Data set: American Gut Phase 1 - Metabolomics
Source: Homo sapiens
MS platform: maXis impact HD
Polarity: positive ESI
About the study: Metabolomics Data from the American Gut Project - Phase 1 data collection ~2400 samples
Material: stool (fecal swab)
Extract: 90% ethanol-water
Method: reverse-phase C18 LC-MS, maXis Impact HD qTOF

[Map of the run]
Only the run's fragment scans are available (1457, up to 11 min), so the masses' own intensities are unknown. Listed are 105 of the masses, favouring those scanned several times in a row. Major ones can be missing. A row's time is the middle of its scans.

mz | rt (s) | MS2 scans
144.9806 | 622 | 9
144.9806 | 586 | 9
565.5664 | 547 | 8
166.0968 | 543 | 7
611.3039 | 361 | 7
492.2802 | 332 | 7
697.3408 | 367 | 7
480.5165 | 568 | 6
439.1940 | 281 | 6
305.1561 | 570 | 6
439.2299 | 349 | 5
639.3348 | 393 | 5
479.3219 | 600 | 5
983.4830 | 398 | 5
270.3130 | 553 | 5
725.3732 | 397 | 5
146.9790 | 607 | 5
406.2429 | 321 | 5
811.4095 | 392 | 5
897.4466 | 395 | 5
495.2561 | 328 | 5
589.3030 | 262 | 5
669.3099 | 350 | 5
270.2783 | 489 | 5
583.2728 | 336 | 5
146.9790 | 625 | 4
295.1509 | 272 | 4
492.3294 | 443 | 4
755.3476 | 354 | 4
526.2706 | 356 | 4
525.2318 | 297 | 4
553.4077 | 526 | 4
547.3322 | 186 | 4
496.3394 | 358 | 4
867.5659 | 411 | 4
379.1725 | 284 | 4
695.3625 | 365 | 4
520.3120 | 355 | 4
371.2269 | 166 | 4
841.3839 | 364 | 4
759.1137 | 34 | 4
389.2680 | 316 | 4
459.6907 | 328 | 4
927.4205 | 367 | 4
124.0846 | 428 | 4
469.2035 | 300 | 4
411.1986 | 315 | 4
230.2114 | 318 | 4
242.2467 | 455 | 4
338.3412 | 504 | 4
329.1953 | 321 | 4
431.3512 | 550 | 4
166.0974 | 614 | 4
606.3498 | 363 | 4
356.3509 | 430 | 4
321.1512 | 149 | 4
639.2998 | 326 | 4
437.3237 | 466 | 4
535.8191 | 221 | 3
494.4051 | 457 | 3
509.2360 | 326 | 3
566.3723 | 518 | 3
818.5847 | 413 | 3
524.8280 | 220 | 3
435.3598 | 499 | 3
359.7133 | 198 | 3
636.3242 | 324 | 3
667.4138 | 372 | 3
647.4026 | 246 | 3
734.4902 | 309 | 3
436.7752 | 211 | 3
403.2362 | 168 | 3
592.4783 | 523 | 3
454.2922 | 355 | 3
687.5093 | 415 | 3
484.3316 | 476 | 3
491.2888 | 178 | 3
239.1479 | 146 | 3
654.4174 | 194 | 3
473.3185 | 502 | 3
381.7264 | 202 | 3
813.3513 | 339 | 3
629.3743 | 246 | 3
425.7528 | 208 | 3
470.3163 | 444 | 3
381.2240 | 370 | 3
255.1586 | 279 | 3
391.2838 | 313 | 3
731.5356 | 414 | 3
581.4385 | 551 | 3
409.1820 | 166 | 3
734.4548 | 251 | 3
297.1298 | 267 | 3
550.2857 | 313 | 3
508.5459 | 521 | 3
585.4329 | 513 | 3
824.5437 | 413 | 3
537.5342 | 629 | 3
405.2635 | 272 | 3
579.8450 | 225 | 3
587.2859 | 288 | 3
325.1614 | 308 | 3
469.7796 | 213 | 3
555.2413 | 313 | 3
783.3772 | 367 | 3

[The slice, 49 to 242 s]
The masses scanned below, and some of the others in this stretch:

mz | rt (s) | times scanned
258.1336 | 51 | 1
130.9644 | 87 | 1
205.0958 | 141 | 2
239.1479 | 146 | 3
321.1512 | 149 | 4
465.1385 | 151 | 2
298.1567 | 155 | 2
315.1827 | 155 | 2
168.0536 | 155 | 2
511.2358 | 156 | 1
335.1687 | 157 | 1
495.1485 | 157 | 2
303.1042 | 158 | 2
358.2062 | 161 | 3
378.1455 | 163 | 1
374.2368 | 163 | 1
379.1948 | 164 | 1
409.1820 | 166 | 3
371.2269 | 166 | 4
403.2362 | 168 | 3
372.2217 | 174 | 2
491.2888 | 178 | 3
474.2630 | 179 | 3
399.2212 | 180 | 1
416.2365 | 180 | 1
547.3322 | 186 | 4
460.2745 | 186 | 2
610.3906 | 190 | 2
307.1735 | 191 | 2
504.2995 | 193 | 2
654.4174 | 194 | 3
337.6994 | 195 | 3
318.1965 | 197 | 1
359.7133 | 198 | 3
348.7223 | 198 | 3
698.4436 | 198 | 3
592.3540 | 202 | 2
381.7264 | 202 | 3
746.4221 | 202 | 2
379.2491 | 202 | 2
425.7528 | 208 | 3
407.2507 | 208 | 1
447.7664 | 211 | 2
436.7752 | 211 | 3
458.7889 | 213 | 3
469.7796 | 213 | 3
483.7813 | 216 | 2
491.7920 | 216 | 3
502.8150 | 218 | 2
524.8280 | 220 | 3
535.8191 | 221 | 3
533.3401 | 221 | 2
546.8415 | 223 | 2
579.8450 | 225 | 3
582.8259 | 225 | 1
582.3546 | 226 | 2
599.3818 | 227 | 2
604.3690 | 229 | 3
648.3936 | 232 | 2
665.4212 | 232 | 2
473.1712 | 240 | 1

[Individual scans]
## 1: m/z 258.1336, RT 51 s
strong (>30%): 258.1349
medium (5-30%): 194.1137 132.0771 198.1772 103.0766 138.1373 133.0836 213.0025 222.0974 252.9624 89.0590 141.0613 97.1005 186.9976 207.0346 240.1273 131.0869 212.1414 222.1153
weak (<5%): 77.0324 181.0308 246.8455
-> Small ions: 97.1005 C7H13+, 89.0590 C4H9O2+. Often a marker: 89.0590 (polyethylene glycol unit); isomers are possible.

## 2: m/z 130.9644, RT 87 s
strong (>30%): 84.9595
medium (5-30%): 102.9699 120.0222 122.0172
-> Reads as inorganic or metal-containing ion.

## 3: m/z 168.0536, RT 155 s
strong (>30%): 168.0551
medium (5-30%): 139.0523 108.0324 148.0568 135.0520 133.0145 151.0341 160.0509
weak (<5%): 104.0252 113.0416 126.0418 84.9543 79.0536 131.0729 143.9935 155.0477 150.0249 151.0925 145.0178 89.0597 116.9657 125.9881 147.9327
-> Mass differences fit C2H2O to 126.0418, C2H4O2 to 108.0324. Small ions: 89.0597 C4H9O2+.

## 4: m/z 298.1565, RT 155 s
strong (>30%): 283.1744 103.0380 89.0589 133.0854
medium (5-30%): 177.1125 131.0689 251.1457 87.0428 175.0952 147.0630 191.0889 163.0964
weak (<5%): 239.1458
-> Small ions: 89.0589 C4H9O2+. Often a marker: 89.0589 (polyethylene glycol unit); isomers are possible.

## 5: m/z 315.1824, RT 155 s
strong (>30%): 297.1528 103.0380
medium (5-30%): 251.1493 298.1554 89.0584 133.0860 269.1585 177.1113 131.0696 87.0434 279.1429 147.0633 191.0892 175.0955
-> Probably not a sample metabolite as such: magnesium adduct ion, MgC15H31O3S+.

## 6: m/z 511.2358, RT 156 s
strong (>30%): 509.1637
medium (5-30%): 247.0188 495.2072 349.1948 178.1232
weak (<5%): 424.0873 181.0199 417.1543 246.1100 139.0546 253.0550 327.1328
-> Ion formula probably C20H40NaO13+. This ion alone may not settle the call. Much of the strong signal is not assigned to this ion.

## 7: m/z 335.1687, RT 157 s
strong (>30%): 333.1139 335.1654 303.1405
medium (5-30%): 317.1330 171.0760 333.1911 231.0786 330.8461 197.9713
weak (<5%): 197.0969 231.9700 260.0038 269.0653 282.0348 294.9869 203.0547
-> Mass differences fit CH4O to 303.1405. Small ions: 171.0760 C7H11N2O3+.

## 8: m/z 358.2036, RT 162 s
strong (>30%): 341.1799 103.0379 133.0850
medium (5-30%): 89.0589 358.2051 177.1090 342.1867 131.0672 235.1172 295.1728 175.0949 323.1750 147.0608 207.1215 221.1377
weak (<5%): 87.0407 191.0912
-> Small ions: 103.0379 C4H7O3+, 89.0589 C4H9O2+. Often a marker: 89.0589 (polyethylene glycol unit); isomers are possible.

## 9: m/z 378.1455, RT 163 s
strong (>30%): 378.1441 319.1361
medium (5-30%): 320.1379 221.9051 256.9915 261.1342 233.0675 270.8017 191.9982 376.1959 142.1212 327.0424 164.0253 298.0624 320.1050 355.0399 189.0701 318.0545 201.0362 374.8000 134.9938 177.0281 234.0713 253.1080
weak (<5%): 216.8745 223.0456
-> Ion formula probably C21H20N3O4+.

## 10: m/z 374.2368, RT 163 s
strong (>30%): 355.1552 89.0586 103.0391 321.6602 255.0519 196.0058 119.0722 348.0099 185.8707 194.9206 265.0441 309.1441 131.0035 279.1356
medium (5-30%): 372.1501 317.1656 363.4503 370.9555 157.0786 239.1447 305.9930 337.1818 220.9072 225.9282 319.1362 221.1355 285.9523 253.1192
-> Small ions: 103.0391 C4H7O3+, 89.0586 C4H9O2+. Often a marker: 89.0586 (polyethylene glycol unit); isomers are possible.

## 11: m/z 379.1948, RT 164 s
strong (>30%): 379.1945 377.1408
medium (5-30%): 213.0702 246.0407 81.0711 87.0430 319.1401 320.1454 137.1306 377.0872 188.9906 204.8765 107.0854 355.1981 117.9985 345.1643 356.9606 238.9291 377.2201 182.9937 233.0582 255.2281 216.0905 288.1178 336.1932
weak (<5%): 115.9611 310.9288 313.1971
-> Small ions: 107.0854 C8H11+, 87.0430 C4H7O2+.

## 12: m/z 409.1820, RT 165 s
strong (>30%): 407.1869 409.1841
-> Ion formula probably C16H34KO9+. This ion alone may not settle the call. Much of the strong signal is not assigned to this ion.

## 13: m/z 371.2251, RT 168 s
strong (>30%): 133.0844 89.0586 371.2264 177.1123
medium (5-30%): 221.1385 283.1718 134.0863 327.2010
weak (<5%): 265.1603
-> The ion is C16H35O9+. This scan alone may not settle the call.
Peaks: 371.2264: C16H35O9+ precursor; 327.2010: C14H31O8+ loss of C2H4O; 221.1385: C10H21O5+; 177.1123: C8H17O4+; 89.0586: C4H9O2+

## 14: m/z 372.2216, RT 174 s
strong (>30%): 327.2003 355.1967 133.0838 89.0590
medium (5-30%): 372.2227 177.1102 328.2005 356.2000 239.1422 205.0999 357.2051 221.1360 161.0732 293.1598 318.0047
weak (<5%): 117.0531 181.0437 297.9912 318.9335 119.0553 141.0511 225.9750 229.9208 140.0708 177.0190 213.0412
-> Tentatively COC(=O)COCCOCCOCCOCCOCCOCCO (C15H30O9, [M+NH4]+). This scan alone may not settle the call.
Peaks: 372.2227: C15H34NO9+ precursor; 355.1967: C15H31O9+ loss of NH3; 327.2003: C14H31O8+ loss of CH3NO; 293.1598: C13H25O7+; 89.0590: C4H9O2+
Structure candidates for C15H30O9 [M+NH4]+, most likely first: COC(=O)COCCOCCOCCOCCOCCOCCO 58%; O=C(O)CCOCCOCCOCCOCCOCCOCCO 4%; other 38%

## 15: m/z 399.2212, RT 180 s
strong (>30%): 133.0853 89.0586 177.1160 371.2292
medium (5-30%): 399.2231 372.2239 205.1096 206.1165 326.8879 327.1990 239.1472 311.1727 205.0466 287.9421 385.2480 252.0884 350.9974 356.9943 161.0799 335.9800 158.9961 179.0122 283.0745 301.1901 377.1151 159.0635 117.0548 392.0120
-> Ion C17H35O10+, likely [M+H]+ of C17H34O10; structure open. Likely class: Carboxylic acids and derivatives.
Peaks: 399.2231: C17H35O10+ precursor; 327.1990: C14H31O8+ loss of C3H4O2; 239.1472: C10H23O6+; 161.0799: C7H13O4+; 133.0853: C6H13O3+; 117.0548: C5H9O3+; 89.0586: C4H9O2+
Structure candidates for C17H34O10 [M+H]+, most likely first: O=C(O)CCOCCOCCOCCOCCOCCOCCOCCO 38%; COC(=O)COCCOCCOCCOCCOCCOCCOCCO 6%; other 56%

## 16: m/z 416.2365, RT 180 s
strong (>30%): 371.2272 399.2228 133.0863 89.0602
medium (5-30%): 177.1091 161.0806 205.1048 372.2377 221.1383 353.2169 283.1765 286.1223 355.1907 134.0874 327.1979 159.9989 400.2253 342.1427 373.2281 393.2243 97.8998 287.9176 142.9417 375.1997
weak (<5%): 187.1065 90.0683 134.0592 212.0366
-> Small ions: 133.0863 C6H13O3+, 89.0602 C4H9O2+. Often a marker: 133.0863 (polyethylene glycol unit), 89.0602 (polyethylene glycol unit); isomers are possible.

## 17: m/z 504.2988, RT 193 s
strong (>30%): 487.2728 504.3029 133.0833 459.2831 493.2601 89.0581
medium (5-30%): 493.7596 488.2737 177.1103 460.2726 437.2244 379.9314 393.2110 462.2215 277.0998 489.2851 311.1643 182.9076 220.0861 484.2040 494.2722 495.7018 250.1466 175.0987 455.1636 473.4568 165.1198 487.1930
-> Ion formula probably C21H46NO12+. This scan alone may not settle the call. Much of the strong signal is not assigned to this ion.

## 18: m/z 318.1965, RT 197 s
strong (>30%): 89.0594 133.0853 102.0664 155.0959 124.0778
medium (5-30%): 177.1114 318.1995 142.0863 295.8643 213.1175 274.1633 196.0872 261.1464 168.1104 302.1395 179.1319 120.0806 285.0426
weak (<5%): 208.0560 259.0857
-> Small ions: 120.0806 C8H10N+, 89.0594 C4H9O2+. Often a marker: 89.0594 (polyethylene glycol unit); isomers are possible.

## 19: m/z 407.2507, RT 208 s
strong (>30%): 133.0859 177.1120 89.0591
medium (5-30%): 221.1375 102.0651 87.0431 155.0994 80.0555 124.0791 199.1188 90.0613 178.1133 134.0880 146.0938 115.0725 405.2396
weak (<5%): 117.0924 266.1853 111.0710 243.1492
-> Small ions: 133.0859 C6H13O3+, 102.0651 C3H8N3O+, 89.0591 C4H9O2+, 87.0431 C4H7O2+. Often a marker: 133.0859 (polyethylene glycol unit), 89.0591 (polyethylene glycol unit); isomers are possible.

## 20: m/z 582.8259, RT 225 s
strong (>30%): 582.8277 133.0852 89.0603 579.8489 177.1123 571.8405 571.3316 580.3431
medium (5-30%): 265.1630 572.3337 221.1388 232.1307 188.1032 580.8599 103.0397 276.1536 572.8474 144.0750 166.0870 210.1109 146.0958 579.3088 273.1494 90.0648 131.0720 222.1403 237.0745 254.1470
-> Small ions: 146.0958 C10H12N+, 103.0397 C4H7O3+, 89.0603 C4H9O2+. Often a marker: 89.0603 (polyethylene glycol unit); isomers are possible.

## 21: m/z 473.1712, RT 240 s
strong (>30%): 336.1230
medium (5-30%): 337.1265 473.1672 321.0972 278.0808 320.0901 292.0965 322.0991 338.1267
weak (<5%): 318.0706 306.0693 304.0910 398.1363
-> Ion formula probably C27H25N2O6+.
Peaks: 473.1672: C27H25N2O6+ precursor; 398.1363: C25H20NO4+ loss of C2H5NO2; 336.1230: C20H18NO4+; 321.0972: C19H15NO4+•; 320.0901: C19H14NO4+; 292.0965: C18H14NO3+; 278.0808: C17H12NO3+
Structure candidates for C27H25N2O6 [M]+, most likely first: COc1cc2c(cc1OC)-c1cc3ccc(OC)c(OCc4cccc([N+](=O)[O-])c4)c3c[n+]1CC2 14%; COc1cc2c(cc1OC)-c1cc3ccc(OC)c(OCc4ccc([N+](=O)[O-])cc4)c3c[n+]1CC2 8%; COc1cc2c(cc1OC)-c1cc3ccc(OC)c(OCc4ccccc4[N+](=O)[O-])c3c[n+]1CC2 7%; other 71%

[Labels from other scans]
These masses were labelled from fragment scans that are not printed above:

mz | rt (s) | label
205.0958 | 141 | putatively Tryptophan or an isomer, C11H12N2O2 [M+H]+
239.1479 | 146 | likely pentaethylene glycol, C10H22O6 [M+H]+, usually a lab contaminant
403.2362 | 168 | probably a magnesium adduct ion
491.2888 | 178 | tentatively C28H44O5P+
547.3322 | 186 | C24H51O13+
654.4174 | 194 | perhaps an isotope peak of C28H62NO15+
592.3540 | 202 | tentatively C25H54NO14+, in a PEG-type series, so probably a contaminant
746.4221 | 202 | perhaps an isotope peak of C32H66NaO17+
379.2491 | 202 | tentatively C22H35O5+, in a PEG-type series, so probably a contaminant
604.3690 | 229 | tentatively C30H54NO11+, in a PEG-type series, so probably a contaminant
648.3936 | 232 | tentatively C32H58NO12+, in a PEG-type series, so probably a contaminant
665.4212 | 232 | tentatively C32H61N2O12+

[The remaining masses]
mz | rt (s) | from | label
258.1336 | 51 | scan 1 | not assigned
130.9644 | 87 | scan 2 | probably an inorganic or metal-containing ion
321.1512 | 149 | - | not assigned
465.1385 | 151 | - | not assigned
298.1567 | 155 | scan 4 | not assigned
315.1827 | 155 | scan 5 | probably a magnesium adduct ion
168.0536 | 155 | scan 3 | not assigned
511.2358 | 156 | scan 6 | tentatively C20H40NaO13+ (the spectrum may be mixed)
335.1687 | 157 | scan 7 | not assigned
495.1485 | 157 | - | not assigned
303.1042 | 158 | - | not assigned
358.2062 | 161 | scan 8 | not assigned
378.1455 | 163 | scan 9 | tentatively C21H20N3O4+
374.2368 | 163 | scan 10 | not assigned
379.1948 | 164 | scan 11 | not assigned
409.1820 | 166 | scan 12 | tentatively C16H34KO9+ (the spectrum may be mixed), in a PEG-type series, so probably a contaminant
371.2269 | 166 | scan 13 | probably C16H35O9+
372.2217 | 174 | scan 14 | tentatively COC(=O)COCCOCCOCCOCCOCCOCCO, C15H30O9 [M+NH4]+, usually a lab contaminant
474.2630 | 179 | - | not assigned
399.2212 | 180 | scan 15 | probably C17H34O10 [M+H]+
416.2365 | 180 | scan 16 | not assigned
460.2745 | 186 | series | likely a PEG-type polymer or detergent, one of a series 44.026 Da apart in neutral mass
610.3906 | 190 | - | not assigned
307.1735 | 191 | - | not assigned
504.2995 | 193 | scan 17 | tentatively C21H46NO12+ (the spectrum may be mixed), in a PEG-type series, so probably a contaminant
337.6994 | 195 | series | likely a PEG-type polymer or detergent, one of a series 44.026 Da apart in neutral mass
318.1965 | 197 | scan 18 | not assigned
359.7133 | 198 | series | likely a PEG-type polymer or detergent, one of a series 44.026 Da apart in neutral mass
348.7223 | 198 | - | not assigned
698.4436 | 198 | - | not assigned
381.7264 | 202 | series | likely a PEG-type polymer or detergent, one of a series 44.026 Da apart in neutral mass
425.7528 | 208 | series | likely a PEG-type polymer or detergent, one of a series 44.026 Da apart in neutral mass
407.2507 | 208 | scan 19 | not assigned
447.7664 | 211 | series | likely a PEG-type polymer or detergent, one of a series 44.026 Da apart in neutral mass
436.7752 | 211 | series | likely a PEG-type polymer or detergent, one of a series 44.026 Da apart in neutral mass
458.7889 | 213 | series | likely a PEG-type polymer or detergent, one of a series 44.026 Da apart in neutral mass
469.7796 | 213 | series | likely a PEG-type polymer or detergent, one of a series 44.026 Da apart in neutral mass
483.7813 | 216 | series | likely a PEG-type polymer or detergent, one of a series 44.026 Da apart in neutral mass
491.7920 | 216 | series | likely a PEG-type polymer or detergent, one of a series 44.026 Da apart in neutral mass
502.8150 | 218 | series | likely a PEG-type polymer or detergent, one of a series 44.026 Da apart in neutral mass
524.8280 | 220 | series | likely a PEG-type polymer or detergent, one of a series 44.026 Da apart in neutral mass
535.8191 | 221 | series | likely a PEG-type polymer or detergent, one of a series 44.026 Da apart in neutral mass
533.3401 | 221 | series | likely a PEG-type polymer or detergent, one of a series 44.026 Da apart in neutral mass
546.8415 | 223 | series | likely a PEG-type polymer or detergent, one of a series 44.026 Da apart in neutral mass
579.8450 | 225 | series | likely a PEG-type polymer or detergent, one of a series 44.026 Da apart in neutral mass
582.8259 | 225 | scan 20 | not assigned
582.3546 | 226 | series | likely a PEG-type polymer or detergent, one of a series 44.026 Da apart in neutral mass
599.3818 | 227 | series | likely a PEG-type polymer or detergent, one of a series 44.026 Da apart in neutral mass
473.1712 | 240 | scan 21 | tentatively C27H25N2O6+